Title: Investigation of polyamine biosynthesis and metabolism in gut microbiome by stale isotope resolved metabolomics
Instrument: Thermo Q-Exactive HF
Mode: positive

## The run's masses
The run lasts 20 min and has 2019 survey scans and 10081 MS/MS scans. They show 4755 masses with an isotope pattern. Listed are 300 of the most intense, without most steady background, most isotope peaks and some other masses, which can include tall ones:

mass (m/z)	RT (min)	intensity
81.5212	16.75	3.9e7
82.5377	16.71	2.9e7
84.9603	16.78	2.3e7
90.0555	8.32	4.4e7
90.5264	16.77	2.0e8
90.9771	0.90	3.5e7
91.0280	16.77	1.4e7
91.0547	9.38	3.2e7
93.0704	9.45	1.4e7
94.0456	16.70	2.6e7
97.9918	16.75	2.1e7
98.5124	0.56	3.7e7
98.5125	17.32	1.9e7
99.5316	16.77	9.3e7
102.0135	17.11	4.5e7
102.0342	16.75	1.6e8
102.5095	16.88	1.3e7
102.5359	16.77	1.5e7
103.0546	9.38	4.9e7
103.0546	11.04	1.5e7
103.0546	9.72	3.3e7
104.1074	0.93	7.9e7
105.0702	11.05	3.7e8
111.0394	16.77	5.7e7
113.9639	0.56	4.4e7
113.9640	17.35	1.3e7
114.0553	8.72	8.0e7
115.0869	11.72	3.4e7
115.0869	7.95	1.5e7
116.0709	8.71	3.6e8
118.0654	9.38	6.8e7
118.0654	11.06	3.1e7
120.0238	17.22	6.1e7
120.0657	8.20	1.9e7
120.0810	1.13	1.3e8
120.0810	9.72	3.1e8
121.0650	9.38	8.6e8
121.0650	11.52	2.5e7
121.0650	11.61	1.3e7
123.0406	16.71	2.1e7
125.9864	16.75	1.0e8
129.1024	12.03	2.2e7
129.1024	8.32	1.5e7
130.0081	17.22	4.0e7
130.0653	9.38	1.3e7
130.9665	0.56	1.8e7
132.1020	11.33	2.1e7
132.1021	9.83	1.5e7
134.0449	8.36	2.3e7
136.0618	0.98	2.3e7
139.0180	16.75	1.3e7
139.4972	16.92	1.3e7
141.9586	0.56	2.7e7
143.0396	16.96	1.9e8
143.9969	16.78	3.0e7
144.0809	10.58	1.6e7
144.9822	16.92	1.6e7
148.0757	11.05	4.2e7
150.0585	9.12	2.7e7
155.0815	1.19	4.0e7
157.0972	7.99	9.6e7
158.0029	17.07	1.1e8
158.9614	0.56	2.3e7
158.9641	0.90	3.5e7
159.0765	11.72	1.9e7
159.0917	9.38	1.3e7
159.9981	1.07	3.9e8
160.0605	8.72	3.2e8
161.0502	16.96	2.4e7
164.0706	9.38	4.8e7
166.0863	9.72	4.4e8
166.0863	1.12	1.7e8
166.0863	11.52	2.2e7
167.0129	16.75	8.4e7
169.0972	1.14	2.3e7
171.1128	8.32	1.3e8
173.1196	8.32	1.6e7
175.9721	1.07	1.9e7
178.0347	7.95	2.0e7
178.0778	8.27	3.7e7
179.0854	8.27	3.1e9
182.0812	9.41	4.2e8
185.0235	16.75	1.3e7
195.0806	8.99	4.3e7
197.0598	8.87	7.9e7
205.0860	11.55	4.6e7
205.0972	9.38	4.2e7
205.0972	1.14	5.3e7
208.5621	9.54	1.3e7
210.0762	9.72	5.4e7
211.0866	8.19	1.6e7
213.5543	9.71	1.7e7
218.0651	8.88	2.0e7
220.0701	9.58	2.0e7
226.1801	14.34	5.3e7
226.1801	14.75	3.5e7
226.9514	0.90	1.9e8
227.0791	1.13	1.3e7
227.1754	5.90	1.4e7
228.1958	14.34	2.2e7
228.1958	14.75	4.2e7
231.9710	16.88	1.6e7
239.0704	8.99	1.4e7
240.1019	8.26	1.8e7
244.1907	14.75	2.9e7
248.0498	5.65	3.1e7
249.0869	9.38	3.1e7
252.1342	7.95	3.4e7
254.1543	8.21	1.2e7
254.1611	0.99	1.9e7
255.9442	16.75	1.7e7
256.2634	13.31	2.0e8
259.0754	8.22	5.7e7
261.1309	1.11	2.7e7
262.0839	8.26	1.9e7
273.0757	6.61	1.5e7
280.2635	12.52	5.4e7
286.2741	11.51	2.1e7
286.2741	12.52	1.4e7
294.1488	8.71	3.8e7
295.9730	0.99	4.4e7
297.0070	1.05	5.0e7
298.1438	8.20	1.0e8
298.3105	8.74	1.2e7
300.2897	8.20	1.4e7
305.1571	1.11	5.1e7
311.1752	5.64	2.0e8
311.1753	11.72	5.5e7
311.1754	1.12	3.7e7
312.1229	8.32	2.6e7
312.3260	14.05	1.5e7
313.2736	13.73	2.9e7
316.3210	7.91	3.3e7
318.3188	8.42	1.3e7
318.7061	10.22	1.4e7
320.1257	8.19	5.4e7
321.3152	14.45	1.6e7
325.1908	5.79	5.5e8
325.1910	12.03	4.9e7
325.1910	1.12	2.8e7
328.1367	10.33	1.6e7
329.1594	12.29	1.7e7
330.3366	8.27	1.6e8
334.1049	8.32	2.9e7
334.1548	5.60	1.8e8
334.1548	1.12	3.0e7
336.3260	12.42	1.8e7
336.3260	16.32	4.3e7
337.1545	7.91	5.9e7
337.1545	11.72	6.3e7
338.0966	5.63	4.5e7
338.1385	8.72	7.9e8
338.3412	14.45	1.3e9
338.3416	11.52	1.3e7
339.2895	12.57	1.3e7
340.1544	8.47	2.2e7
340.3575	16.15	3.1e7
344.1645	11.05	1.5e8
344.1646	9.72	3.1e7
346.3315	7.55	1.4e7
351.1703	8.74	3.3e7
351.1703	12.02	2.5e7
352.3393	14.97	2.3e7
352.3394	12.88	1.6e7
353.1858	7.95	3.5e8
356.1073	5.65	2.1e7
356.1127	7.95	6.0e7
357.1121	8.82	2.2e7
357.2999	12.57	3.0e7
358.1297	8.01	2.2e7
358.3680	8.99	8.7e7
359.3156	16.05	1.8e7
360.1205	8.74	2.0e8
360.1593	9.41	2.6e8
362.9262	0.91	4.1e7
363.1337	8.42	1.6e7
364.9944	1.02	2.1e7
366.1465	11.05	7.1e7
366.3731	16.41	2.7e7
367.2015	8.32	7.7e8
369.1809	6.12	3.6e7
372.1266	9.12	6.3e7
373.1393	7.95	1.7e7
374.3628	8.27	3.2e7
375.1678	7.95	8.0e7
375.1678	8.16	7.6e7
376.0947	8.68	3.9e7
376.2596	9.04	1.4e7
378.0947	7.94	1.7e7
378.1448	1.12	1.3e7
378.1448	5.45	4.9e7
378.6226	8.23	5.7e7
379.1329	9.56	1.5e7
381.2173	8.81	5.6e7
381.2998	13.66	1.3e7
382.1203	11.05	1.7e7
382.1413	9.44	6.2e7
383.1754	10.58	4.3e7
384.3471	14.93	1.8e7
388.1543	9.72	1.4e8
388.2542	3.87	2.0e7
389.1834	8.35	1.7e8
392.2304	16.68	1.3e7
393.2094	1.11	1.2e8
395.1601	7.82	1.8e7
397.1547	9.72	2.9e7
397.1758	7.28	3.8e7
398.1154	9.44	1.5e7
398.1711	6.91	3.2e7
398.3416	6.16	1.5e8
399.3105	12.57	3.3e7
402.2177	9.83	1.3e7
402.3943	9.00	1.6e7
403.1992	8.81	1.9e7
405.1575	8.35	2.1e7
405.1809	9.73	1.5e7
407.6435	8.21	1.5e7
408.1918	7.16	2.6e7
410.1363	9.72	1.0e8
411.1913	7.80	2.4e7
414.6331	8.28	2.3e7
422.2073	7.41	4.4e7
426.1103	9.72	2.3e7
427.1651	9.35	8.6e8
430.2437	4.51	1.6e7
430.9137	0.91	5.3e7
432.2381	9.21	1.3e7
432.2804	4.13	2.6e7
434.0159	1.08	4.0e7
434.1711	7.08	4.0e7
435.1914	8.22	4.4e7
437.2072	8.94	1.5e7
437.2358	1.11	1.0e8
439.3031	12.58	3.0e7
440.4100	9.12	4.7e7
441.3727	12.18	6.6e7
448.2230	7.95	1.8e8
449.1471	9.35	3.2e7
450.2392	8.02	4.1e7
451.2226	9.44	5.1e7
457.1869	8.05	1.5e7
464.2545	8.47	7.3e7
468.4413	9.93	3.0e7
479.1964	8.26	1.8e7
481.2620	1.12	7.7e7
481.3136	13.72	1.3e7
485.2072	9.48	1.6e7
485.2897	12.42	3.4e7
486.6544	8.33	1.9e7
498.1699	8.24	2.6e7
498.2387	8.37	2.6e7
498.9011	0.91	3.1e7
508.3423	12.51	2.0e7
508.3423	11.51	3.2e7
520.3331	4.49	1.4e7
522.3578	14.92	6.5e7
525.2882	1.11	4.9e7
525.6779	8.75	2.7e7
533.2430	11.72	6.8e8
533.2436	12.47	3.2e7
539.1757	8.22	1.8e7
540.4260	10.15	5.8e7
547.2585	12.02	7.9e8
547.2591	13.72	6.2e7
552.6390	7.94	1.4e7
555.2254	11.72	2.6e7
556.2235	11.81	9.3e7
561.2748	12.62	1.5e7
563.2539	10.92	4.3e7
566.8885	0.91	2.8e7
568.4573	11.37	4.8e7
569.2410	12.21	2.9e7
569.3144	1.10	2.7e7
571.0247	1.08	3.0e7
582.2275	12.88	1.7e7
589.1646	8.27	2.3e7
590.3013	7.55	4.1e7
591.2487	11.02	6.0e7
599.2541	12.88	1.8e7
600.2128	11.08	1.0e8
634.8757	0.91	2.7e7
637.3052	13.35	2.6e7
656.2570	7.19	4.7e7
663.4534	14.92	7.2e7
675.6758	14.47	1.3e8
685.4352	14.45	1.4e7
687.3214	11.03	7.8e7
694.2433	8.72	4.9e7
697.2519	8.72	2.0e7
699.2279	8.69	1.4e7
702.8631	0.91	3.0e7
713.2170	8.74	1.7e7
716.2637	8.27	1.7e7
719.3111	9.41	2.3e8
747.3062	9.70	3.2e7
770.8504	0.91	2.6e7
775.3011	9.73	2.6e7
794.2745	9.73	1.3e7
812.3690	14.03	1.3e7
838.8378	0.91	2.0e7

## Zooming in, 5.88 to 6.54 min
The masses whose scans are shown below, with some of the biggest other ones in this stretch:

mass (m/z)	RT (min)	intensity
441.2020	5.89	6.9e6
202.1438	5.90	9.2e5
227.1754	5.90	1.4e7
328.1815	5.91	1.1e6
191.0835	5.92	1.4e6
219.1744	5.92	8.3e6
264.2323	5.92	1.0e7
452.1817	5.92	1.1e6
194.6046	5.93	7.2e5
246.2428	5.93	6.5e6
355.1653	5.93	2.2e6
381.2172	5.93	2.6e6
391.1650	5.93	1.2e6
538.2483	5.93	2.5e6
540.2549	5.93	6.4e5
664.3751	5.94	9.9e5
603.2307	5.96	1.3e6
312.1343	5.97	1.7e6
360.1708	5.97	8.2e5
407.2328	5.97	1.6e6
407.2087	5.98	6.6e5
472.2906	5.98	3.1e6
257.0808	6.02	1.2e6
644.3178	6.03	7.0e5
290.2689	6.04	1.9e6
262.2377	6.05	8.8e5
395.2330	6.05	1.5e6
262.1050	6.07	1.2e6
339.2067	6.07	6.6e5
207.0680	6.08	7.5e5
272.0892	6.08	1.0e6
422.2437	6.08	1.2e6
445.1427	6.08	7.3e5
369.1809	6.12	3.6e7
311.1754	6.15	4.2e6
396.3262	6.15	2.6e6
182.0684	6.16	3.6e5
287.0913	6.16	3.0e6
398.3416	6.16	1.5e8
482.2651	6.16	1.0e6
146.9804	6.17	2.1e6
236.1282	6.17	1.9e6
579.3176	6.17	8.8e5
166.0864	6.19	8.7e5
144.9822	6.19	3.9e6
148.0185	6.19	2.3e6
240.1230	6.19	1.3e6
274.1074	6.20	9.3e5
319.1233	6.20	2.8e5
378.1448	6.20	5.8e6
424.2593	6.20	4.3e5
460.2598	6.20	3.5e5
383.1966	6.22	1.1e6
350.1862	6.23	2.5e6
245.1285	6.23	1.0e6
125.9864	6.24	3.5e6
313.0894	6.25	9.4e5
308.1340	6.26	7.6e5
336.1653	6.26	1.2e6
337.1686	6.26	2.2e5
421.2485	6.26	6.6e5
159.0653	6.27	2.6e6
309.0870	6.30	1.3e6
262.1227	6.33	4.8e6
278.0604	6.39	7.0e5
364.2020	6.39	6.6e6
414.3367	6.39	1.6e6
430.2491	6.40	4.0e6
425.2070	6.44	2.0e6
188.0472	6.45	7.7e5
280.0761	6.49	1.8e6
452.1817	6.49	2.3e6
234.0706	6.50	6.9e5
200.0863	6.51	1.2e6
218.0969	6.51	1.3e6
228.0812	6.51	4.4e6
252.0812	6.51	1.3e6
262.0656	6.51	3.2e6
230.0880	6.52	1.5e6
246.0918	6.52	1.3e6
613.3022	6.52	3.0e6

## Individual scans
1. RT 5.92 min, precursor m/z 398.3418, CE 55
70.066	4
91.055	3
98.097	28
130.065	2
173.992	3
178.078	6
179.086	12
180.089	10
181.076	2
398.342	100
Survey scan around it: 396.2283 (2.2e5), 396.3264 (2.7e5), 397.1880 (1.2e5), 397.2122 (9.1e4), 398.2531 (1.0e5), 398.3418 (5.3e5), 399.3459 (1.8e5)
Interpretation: Likely formula C27H43NO ([M+H]+, ion C27H44NO+). Class: Steroids and steroid derivatives.
Peak assignments:
  m/z 398.342 C27H44NO+ precursor
  m/z 179.086 C14H11+
  m/z 130.065 C9H8N+
  m/z 98.097 C6H12N+
  m/z 91.055 C7H7+
  m/z 70.066 C4H8N+

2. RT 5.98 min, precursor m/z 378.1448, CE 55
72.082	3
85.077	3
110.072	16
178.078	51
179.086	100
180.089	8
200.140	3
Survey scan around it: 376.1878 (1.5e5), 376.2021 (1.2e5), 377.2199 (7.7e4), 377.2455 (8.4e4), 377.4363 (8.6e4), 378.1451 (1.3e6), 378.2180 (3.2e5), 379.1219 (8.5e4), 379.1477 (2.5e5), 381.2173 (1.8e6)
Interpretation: Likely formula C21H19N3O4 ([M+H]+, ion C21H20N3O4+).
Peak assignments:
  m/z 179.086 C14H11+ (loss of C7H9N3O4)
  m/z 178.078 C14H10+•
  m/z 110.072 C5H8N3+
Chance of each structure for C21H19N3O4 [M+H]+:
  O=C(NC(Cc1cnc[nH]1)C(=O)O)OCC1c2ccccc2-c2ccccc21: 0.55
  NC(Cc1cnc[nH]1)(C(=O)O)C(=O)OCC1c2ccccc2-c2ccccc21: 0.04
  O=C(NC(Cc1ccn[nH]1)C(=O)O)OCC1c2ccccc2-c2ccccc21: 0.04
  O=C(NC(Cn1cccn1)C(=O)O)OCC1c2ccccc2-c2ccccc21: 0.03
  something else: 0.34

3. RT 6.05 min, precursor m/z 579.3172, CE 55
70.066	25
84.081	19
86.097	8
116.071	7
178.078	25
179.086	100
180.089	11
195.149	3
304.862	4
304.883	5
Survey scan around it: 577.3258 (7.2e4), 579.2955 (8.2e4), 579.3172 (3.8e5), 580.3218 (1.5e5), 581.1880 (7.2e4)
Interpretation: Ion formula C32H43N4O6+; adduct and structure open.
Peak assignments:
  m/z 179.086 C14H11+
  m/z 178.078 C14H10+•
  m/z 116.071 C5H10NO2+
  m/z 86.097 C5H12N+
  m/z 84.081 C5H10N+
  m/z 70.066 C4H8N+

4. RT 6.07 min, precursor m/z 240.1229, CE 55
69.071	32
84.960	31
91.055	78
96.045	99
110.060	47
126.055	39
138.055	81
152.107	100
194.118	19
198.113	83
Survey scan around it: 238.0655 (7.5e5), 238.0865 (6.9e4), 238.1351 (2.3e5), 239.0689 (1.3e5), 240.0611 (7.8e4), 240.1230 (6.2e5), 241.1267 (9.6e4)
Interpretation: Likely formula C12H17NO4 ([M+H]+, ion C12H18NO4+). Class: Carboxylic acids and derivatives.
Peak assignments:
  m/z 198.113 C10H16NO3+ (loss of C2H2O)
  m/z 194.118 C11H16NO2+ (loss of CH2O2)
  m/z 152.107 C9H14NO+ (loss of C3H4O3)
  m/z 138.055 C7H8NO2+ (loss of C5H10O2)
  m/z 126.055 C6H8NO2+ (loss of C6H10O2)
  m/z 110.060 C6H8NO+ (loss of C6H10O3)
  m/z 96.045 C5H6NO+ (loss of C7H12O3)
  m/z 91.055 C7H7+ (loss of C5H11NO4)
  m/z 69.071 C5H9+ (loss of C7H9NO4)

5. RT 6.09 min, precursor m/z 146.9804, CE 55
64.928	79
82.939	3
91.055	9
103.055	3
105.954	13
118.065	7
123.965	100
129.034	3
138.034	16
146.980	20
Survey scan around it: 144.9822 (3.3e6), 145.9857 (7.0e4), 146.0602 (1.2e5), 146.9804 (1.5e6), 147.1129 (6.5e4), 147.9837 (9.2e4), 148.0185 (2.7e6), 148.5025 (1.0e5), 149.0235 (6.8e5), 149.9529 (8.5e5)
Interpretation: Likely inorganic or metal-containing ion.

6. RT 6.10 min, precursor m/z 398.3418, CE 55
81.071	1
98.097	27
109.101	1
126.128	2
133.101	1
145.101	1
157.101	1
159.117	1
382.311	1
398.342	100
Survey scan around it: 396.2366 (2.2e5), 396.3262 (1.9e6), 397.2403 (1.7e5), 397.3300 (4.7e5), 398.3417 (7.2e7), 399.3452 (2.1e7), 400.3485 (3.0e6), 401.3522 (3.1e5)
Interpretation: Tentatively Solanidine, CC1CCC2C(C)C3C(CC4C5CC=C6CC(O)CCC6(C)C5CCC43C)N2C1 or a related isomer (C27H43NO, [M+H]+). Class: Steroids and steroid derivatives.
Peak assignments:
  m/z 398.342 C27H44NO+ precursor
  m/z 382.311 C26H40NO+ (loss of CH4)
  m/z 126.128 C8H16N+
  m/z 98.097 C6H12N+
  m/z 81.071 C6H9+
Chance of each structure for C27H43NO [M+H]+:
  Solanidine, CC1CCC2C(C)C3C(CC4C5CC=C6CC(O)CCC6(C)C5CCC43C)N2C1: 0.49
  CC1CCC2C(C)C3(C)C4CCC5C(CC=C6CC(O)CCC65C)C4CC3N2C1: 0.07
  CC1CCC2C(C)C3CCC4C5CC=C6CC(O)CCC6(C)C5CCC34CN2C1: 0.06
  Veralinine, CC1CCC(C(C)C2(C)CCC3C2=CCC2C3CC=C3CC(O)CCC32C)NC1: 0.05
  CC1CCC2C(C)C3CCC4C(CC5C4CC=C4CC(O)CCC45C)C3CN2C1: 0.04
  something else: 0.29

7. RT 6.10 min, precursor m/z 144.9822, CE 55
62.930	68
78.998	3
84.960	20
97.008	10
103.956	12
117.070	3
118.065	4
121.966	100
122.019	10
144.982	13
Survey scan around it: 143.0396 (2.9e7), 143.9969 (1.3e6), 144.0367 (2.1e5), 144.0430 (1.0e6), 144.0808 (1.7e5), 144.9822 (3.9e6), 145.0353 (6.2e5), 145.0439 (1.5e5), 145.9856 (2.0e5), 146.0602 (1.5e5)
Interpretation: Likely inorganic or metal-containing ion.

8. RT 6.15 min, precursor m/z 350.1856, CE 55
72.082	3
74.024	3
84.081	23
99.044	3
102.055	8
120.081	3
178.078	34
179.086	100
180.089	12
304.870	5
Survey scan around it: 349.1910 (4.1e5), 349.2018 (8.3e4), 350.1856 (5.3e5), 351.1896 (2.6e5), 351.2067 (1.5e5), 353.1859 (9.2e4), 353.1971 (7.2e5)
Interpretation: Low-mass fragments fit 102.055 C4H8NO2+, 84.081 C5H10N+. Commonly read as 84.081 (lysine or pipecolate immonium), though other structures fit.

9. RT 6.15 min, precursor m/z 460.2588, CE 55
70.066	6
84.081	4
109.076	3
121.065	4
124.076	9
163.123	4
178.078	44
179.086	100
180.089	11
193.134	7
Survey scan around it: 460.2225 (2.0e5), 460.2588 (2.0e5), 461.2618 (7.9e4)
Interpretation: Low-mass fragments fit 124.076 C7H10NO+, 70.066 C4H8N+.

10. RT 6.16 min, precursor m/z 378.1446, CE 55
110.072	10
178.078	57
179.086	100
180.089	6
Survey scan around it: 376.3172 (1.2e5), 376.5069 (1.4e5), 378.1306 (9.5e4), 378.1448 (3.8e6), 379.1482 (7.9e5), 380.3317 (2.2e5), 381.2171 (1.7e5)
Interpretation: Likely formula C21H19N3O4 ([M+H]+, ion C21H20N3O4+).
Peak assignments:
  m/z 179.086 C14H11+ (loss of C7H9N3O4)
  m/z 178.078 C14H10+•
  m/z 110.072 C5H8N3+
Chance of each structure for C21H19N3O4 [M+H]+:
  O=C(NC(Cc1cnc[nH]1)C(=O)O)OCC1c2ccccc2-c2ccccc21: 0.55
  NC(Cc1cnc[nH]1)(C(=O)O)C(=O)OCC1c2ccccc2-c2ccccc21: 0.04
  O=C(NC(Cc1ccn[nH]1)C(=O)O)OCC1c2ccccc2-c2ccccc21: 0.04
  O=C(NC(Cn1cccn1)C(=O)O)OCC1c2ccccc2-c2ccccc21: 0.03
  something else: 0.34

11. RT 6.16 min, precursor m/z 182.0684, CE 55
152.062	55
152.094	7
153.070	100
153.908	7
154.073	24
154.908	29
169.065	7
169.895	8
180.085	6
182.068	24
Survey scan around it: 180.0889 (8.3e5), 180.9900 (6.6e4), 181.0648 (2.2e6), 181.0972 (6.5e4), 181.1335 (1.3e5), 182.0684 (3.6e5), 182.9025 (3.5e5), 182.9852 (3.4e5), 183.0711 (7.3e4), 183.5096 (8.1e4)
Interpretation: Tentatively Fluorenone, O=C1c2ccccc2-c2ccccc21 (C13H8O, [M+H]+). What was isolated is the M+1 isotope of that ion.

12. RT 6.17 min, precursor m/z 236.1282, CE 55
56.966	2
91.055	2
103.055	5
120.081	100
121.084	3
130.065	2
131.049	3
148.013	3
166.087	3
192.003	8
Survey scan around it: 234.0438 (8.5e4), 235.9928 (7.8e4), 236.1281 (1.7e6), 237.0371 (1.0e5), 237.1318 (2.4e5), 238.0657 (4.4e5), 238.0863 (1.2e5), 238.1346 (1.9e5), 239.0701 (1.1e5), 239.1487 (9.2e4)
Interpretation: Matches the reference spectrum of Phe-C4:0. Formula C13H17NO3, ion [M+H]+, structure C(=O)(CCC)NC(Cc1ccccc1)C(=O)O.
Peak assignments:
  m/z 166.087 C9H12NO2+ from *NC(Cc1ccccc1)C(=O)O
  m/z 131.049 C9H7O+ (loss of C4H11NO2)
  m/z 120.081 C8H10N+ phenylalanine immonium
  m/z 103.055 C8H7+ (loss of C5H11NO3)

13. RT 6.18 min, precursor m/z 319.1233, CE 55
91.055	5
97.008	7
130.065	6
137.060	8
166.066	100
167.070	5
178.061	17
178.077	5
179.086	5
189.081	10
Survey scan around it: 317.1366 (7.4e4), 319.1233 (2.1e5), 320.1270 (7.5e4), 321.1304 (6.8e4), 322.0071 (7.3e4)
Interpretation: Low-mass fragments fit 130.065 C9H8N+, 91.055 C7H7+.

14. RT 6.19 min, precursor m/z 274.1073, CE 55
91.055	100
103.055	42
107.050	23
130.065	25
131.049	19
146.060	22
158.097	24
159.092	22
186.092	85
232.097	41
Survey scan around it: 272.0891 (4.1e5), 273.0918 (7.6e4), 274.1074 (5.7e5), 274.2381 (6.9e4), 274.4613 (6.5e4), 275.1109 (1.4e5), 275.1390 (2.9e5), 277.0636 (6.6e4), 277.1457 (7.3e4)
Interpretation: Ion formula C15H16NO4+; adduct and structure open.
Peak assignments:
  m/z 232.097 C13H14NO3+ (loss of C2H2O)
  m/z 186.092 C12H12NO+ (loss of C3H4O3)
  m/z 158.097 C11H12N+ (loss of C4H4O4)
  m/z 146.060 C9H8NO+ (loss of C6H8O3)
  m/z 131.049 C9H7O+ (loss of C6H9NO3)
  m/z 130.065 C9H8N+ (loss of C6H8O4)
  m/z 107.050 C7H7O+ (loss of C8H9NO3)
  m/z 103.055 C8H7+ (loss of C7H9NO4)
  m/z 91.055 C7H7+ (loss of C8H9NO4)

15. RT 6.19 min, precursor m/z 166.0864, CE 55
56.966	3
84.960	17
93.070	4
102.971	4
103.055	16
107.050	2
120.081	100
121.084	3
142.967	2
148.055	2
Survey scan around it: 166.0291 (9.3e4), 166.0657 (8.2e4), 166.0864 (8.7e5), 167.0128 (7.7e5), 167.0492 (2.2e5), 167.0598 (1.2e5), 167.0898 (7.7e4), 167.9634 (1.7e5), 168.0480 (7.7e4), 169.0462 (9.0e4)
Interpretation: Likely formula C9H11NO2 ([M+H]+, ion C9H12NO2+).
Peak assignments:
  m/z 120.081 C8H10N+ (loss of CH2O2)
  m/z 103.055 C8H7+ (loss of CH5NO2)
Chance of each structure for C9H11NO2 [M+H]+:
  Phenylalanine, NC(Cc1ccccc1)C(=O)O: 0.41
  something else: 0.59

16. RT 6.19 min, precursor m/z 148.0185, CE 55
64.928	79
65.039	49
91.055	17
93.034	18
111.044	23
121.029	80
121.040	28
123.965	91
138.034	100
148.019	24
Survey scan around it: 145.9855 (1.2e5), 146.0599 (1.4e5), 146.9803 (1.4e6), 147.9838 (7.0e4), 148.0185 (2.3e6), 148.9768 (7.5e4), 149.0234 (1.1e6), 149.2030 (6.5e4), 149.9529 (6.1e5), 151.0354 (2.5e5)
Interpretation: No confident match or formula.

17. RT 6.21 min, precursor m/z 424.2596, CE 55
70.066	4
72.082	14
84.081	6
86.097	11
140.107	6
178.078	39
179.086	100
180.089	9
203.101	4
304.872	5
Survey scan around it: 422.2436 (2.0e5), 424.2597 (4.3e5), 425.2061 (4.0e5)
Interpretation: Ranked ion formulas (unconfirmed): C25H34N3O3+ 0.77. Top candidate: [M+H]+ of C25H33N3O3. If C25H34N3O3+: assigned product ions: 179.086 C14H11+, 140.107 C8H14NO+, 86.097 C5H12N+, 84.081 C5H10N+, 72.082 C4H10N+, 70.066 C4H8N+.

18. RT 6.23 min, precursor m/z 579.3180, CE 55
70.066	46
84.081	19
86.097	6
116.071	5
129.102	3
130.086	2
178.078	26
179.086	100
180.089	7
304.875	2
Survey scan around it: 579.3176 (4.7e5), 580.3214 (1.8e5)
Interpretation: Ion formula C32H43N4O6+; adduct and structure open.
Peak assignments:
  m/z 179.086 C14H11+
  m/z 178.078 C14H10+•
  m/z 116.071 C5H10NO2+
  m/z 86.097 C5H12N+
  m/z 84.081 C5H10N+
  m/z 70.066 C4H8N+

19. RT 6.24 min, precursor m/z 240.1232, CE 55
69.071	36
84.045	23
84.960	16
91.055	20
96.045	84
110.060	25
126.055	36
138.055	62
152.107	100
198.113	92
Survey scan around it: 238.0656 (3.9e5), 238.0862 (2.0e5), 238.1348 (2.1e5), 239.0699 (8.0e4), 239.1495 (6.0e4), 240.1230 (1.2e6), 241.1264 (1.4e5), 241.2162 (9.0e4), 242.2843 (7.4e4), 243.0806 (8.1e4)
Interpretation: Likely formula C12H17NO4 ([M+H]+, ion C12H18NO4+). Class: Carboxylic acids and derivatives.
Peak assignments:
  m/z 198.113 C10H16NO3+ (loss of C2H2O)
  m/z 152.107 C9H14NO+ (loss of C3H4O3)
  m/z 138.055 C7H8NO2+ (loss of C5H10O2)
  m/z 126.055 C6H8NO2+ (loss of C6H10O2)
  m/z 110.060 C6H8NO+ (loss of C6H10O3)
  m/z 96.045 C5H6NO+ (loss of C7H12O3)
  m/z 91.055 C7H7+ (loss of C5H11NO4)
  m/z 84.045 C4H6NO+ (loss of C8H12O3)
  m/z 69.071 C5H9+ (loss of C7H9NO4)

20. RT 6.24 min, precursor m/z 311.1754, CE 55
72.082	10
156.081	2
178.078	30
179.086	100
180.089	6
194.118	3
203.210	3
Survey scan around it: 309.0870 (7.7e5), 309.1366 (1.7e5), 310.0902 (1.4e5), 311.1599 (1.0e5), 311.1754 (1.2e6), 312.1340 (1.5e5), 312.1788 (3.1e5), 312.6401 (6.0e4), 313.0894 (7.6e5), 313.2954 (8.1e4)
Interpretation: Tentatively NCCCCNC(=O)OCC1c2ccccc2-c2ccccc21 or a related isomer (C19H22N2O2, [M+H]+). Class: Fluorenes.
Peak assignments:
  m/z 179.086 C14H11+ (loss of C5H12N2O2)
  m/z 178.078 C14H10+•
  m/z 72.082 C4H10N+
Chance of each structure for C19H22N2O2 [M+H]+:
  NCCCCNC(=O)OCC1c2ccccc2-c2ccccc21: 0.46
  something else: 0.54

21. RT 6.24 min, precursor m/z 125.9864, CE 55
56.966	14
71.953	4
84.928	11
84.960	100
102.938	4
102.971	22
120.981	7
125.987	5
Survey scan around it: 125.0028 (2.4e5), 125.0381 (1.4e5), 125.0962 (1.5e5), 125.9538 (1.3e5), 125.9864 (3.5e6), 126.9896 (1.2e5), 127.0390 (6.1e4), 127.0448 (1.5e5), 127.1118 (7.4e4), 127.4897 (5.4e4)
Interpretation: Probably not a sample metabolite as such: calcium adduct ion, CaC3H4NO2+.

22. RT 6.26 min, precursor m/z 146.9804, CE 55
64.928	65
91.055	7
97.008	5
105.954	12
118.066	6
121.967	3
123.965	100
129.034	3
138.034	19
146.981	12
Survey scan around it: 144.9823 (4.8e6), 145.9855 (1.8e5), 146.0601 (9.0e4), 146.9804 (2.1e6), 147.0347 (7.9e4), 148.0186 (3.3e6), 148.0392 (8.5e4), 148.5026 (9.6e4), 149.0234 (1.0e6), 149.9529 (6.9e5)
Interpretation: Likely inorganic or metal-containing ion.

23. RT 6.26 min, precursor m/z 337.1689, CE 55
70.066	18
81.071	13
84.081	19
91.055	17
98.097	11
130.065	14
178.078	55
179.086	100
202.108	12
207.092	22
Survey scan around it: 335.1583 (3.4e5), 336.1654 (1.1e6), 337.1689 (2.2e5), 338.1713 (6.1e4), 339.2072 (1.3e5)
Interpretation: Low-mass fragments fit 130.065 C9H8N+, 98.097 C6H12N+, 91.055 C7H7+, 84.081 C5H10N+, 81.071 C6H9+. Commonly read as 91.055 (benzyl or tropylium), 84.081 (lysine or pipecolate immonium), though other structures fit.

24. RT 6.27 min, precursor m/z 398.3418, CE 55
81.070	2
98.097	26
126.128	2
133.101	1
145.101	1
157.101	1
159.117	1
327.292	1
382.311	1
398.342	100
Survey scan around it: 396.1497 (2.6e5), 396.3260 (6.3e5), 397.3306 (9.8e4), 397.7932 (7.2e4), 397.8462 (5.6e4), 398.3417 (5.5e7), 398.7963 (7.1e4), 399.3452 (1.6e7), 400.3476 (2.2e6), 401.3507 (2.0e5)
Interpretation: Tentatively Solanidine, CC1CCC2C(C)C3C(CC4C5CC=C6CC(O)CCC6(C)C5CCC43C)N2C1 or a related isomer (C27H43NO, [M+H]+). Class: Steroids and steroid derivatives.
Peak assignments:
  m/z 398.342 C27H44NO+ precursor
  m/z 382.311 C26H40NO+ (loss of CH4)
  m/z 126.128 C8H16N+
  m/z 98.097 C6H12N+
  m/z 81.070 C6H9+
Chance of each structure for C27H43NO [M+H]+:
  Solanidine, CC1CCC2C(C)C3C(CC4C5CC=C6CC(O)CCC6(C)C5CCC43C)N2C1: 0.48
  CC1CCC2C(C)C3(C)C4CCC5C(CC=C6CC(O)CCC65C)C4CC3N2C1: 0.07
  CC1CCC2C(C)C3CCC4C5CC=C6CC(O)CCC6(C)C5CCC34CN2C1: 0.06
  Veralinine, CC1CCC(C(C)C2(C)CCC3C2=CCC2C3CC=C3CC(O)CCC32C)NC1: 0.05
  CC1CCC2C(C)C3CCC4C(CC5C4CC=C4CC(O)CCC45C)C3CN2C1: 0.04
  something else: 0.30

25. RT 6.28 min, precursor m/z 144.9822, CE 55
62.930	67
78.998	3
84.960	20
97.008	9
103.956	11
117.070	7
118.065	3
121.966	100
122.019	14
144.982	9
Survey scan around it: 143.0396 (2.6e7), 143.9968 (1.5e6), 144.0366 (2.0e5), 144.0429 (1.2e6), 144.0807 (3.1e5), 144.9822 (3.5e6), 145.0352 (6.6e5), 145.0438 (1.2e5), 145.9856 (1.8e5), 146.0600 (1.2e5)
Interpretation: Likely inorganic or metal-containing ion.

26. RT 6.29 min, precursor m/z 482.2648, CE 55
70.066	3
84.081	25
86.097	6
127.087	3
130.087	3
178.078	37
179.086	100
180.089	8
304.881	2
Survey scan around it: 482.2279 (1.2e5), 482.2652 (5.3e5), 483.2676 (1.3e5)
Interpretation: Ion formula probably C27H36N3O5+.
Peak assignments:
  m/z 179.086 C14H11+
  m/z 178.078 C14H10+•
  m/z 86.097 C5H12N+
  m/z 84.081 C5H10N+

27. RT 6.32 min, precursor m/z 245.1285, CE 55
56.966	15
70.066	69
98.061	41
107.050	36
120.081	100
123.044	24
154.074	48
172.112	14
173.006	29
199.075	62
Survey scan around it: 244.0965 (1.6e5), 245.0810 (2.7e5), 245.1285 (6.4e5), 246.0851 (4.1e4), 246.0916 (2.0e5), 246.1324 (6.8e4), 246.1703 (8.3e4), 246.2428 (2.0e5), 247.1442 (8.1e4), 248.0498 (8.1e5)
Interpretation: [M+H]+ of C14H16N2O2; probably cyclo(L-Phe-D-Pro), O=C1NC(Cc2ccccc2)C(=O)N2CCCC12 or a near isomer.
Peak assignments:
  m/z 199.075 C13H11O2+ (loss of CH6N2)
  m/z 172.112 C12H14N+ (loss of C2H3NO2)
  m/z 154.074 C7H10N2O2+•
  m/z 123.044 C7H7O2+ (loss of C7H10N2)
  m/z 120.081 C8H10N+ (loss of C6H7NO2)
  m/z 107.050 C7H7O+ (loss of C7H10N2O)
  m/z 98.061 C5H8NO+ (loss of C9H9NO)
  m/z 70.066 C4H8N+ (loss of C10H9NO2)

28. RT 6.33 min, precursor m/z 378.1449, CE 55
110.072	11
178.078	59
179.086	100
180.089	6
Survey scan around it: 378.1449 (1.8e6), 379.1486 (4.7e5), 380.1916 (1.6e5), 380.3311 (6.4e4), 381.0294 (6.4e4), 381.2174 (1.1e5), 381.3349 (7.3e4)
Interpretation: Likely formula C21H19N3O4 ([M+H]+, ion C21H20N3O4+).
Peak assignments:
  m/z 179.086 C14H11+ (loss of C7H9N3O4)
  m/z 178.078 C14H10+•
  m/z 110.072 C5H8N3+
Chance of each structure for C21H19N3O4 [M+H]+:
  O=C(NC(Cc1cnc[nH]1)C(=O)O)OCC1c2ccccc2-c2ccccc21: 0.55
  NC(Cc1cnc[nH]1)(C(=O)O)C(=O)OCC1c2ccccc2-c2ccccc21: 0.04
  O=C(NC(Cc1ccn[nH]1)C(=O)O)OCC1c2ccccc2-c2ccccc21: 0.04
  O=C(NC(Cn1cccn1)C(=O)O)OCC1c2ccccc2-c2ccccc21: 0.03
  something else: 0.34

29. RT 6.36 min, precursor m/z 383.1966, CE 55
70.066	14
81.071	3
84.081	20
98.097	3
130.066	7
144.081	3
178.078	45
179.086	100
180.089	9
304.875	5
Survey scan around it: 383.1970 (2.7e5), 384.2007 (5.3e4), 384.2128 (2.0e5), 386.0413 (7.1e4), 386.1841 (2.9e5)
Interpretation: Likely formula C22H26N2O4 ([M+H]+, ion C22H27N2O4+). Class: Fluorenes.
Peak assignments:
  m/z 179.086 C14H11+
  m/z 178.078 C14H10+•
  m/z 130.066 C9H8N+
  m/z 84.081 C5H10N+
  m/z 70.066 C4H8N+

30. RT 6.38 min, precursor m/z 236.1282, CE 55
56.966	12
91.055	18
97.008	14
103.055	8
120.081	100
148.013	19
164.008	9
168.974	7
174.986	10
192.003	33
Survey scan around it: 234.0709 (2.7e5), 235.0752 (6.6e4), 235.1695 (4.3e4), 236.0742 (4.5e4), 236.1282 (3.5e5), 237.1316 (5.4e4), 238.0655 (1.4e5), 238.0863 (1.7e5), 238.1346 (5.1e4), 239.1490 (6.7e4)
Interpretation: Likely formula C13H17NO3 ([M+H]+, ion C13H18NO3+). Class: Carboxylic acids and derivatives.
Peak assignments:
  m/z 120.081 C8H10N+ (loss of C5H8O3)
  m/z 103.055 C8H7+ (loss of C5H11NO3)
  m/z 91.055 C7H7+ (loss of C6H11NO3)

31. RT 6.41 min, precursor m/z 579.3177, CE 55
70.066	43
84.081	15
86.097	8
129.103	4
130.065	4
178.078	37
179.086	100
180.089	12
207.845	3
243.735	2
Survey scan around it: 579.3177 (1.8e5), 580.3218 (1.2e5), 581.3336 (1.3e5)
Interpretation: Ion formula C32H43N4O6+; adduct and structure open.
Peak assignments:
  m/z 179.086 C14H11+
  m/z 178.078 C14H10+•
  m/z 86.097 C5H12N+
  m/z 84.081 C5H10N+
  m/z 70.066 C4H8N+

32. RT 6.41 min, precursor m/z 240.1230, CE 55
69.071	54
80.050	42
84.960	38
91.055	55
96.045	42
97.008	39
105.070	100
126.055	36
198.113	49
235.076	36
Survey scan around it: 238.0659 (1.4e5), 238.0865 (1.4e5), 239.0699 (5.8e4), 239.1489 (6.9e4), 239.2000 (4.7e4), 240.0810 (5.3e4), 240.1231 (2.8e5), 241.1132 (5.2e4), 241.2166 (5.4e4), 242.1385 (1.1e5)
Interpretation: Likely formula C12H17NO4 ([M+H]+, ion C12H18NO4+).
Peak assignments:
  m/z 198.113 C10H16NO3+ (loss of C2H2O)
  m/z 126.055 C6H8NO2+ (loss of C6H10O2)
  m/z 105.070 C8H9+ (loss of C4H9NO4)
  m/z 96.045 C5H6NO+ (loss of C7H12O3)
  m/z 91.055 C7H7+ (loss of C5H11NO4)
  m/z 80.050 C5H6N+ (loss of C7H12O4)
  m/z 69.071 C5H9+ (loss of C7H9NO4)

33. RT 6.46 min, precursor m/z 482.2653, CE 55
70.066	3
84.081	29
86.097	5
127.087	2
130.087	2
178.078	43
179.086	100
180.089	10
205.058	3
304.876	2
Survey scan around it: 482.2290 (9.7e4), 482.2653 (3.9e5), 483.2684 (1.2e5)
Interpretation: Ion formula probably C27H36N3O5+.
Peak assignments:
  m/z 179.086 C14H11+
  m/z 178.078 C14H10+•
  m/z 86.097 C5H12N+
  m/z 84.081 C5H10N+

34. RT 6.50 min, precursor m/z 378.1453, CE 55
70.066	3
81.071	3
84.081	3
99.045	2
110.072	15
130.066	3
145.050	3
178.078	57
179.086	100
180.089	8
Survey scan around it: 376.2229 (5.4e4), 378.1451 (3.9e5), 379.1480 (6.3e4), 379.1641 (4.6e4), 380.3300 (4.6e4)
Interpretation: Likely formula C21H19N3O4 ([M+H]+, ion C21H20N3O4+).
Peak assignments:
  m/z 179.086 C14H11+ (loss of C7H9N3O4)
  m/z 178.078 C14H10+•
  m/z 110.072 C5H8N3+
Chance of each structure for C21H19N3O4 [M+H]+:
  O=C(NC(Cc1cnc[nH]1)C(=O)O)OCC1c2ccccc2-c2ccccc21: 0.54
  NC(Cc1cnc[nH]1)(C(=O)O)C(=O)OCC1c2ccccc2-c2ccccc21: 0.04
  O=C(NC(Cc1ccn[nH]1)C(=O)O)OCC1c2ccccc2-c2ccccc21: 0.04
  O=C(NC(Cn1cccn1)C(=O)O)OCC1c2ccccc2-c2ccccc21: 0.03
  something else: 0.35

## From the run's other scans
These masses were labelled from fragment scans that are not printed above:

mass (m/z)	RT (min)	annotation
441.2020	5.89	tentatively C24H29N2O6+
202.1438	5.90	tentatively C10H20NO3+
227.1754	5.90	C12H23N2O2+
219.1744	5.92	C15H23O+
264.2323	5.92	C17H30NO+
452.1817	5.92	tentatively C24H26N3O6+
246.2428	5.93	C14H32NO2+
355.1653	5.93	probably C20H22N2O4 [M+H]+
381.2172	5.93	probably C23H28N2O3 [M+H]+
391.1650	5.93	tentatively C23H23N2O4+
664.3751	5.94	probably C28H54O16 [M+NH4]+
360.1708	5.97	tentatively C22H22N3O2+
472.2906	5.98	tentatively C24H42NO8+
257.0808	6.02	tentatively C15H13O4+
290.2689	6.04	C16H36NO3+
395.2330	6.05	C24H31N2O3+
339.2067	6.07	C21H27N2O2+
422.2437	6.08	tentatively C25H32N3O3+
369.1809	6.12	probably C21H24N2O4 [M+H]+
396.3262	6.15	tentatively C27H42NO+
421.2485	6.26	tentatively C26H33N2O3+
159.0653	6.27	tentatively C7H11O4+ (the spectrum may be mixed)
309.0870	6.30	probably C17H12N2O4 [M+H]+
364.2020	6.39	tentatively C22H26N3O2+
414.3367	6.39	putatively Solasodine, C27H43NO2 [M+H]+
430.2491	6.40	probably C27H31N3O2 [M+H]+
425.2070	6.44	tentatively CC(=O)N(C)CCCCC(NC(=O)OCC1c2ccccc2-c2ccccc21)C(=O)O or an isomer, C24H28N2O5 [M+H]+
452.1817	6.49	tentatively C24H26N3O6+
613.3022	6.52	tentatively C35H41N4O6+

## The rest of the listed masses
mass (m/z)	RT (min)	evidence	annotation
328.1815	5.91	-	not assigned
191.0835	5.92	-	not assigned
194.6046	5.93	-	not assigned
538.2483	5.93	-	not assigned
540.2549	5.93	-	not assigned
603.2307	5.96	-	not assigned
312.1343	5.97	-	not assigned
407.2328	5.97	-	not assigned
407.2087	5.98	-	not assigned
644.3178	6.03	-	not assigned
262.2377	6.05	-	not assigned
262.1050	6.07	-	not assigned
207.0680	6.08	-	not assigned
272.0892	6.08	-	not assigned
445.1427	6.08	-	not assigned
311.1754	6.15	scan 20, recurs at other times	tentatively NCCCCNC(=O)OCC1c2ccccc2-c2ccccc21 or an isomer, C19H22N2O2 [M+H]+ (perhaps background, or a peak's tail)
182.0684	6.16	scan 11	perhaps an isotope peak of C13H9O+
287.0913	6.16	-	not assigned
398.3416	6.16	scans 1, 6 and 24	tentatively Solanidine or an isomer, C27H43NO [M+H]+
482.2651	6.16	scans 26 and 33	tentatively C27H36N3O5+
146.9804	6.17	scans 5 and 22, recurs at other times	probably an inorganic or metal-containing ion (perhaps background, or a peak's tail)
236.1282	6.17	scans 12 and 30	putatively Phe-C4:0, C13H17NO3 [M+H]+
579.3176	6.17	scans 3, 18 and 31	C32H43N4O6+
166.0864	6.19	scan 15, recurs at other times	probably C9H11NO2 [M+H]+ (perhaps background, or a peak's tail)
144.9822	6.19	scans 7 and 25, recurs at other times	probably an inorganic or metal-containing ion (perhaps background, or a peak's tail)
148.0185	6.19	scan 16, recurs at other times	not assigned (perhaps background, or a peak's tail)
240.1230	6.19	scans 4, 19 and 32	probably C12H17NO4 [M+H]+
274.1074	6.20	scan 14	C15H16NO4+
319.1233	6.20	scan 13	not assigned
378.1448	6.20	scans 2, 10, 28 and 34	probably C21H19N3O4 [M+H]+
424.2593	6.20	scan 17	not assigned
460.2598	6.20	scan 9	not assigned
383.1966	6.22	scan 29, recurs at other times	probably C22H26N2O4 [M+H]+ (perhaps background, or a peak's tail)
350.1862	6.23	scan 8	not assigned
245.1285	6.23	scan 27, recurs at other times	likely cyclo(L-Phe-D-Pro) or an isomer, C14H16N2O2 [M+H]+ (perhaps background, or a peak's tail)
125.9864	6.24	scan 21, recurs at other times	probably a calcium adduct ion (perhaps background, or a peak's tail)
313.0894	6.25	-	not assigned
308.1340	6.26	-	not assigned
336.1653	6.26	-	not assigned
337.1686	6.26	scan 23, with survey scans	probably an isotope peak of 336.1653
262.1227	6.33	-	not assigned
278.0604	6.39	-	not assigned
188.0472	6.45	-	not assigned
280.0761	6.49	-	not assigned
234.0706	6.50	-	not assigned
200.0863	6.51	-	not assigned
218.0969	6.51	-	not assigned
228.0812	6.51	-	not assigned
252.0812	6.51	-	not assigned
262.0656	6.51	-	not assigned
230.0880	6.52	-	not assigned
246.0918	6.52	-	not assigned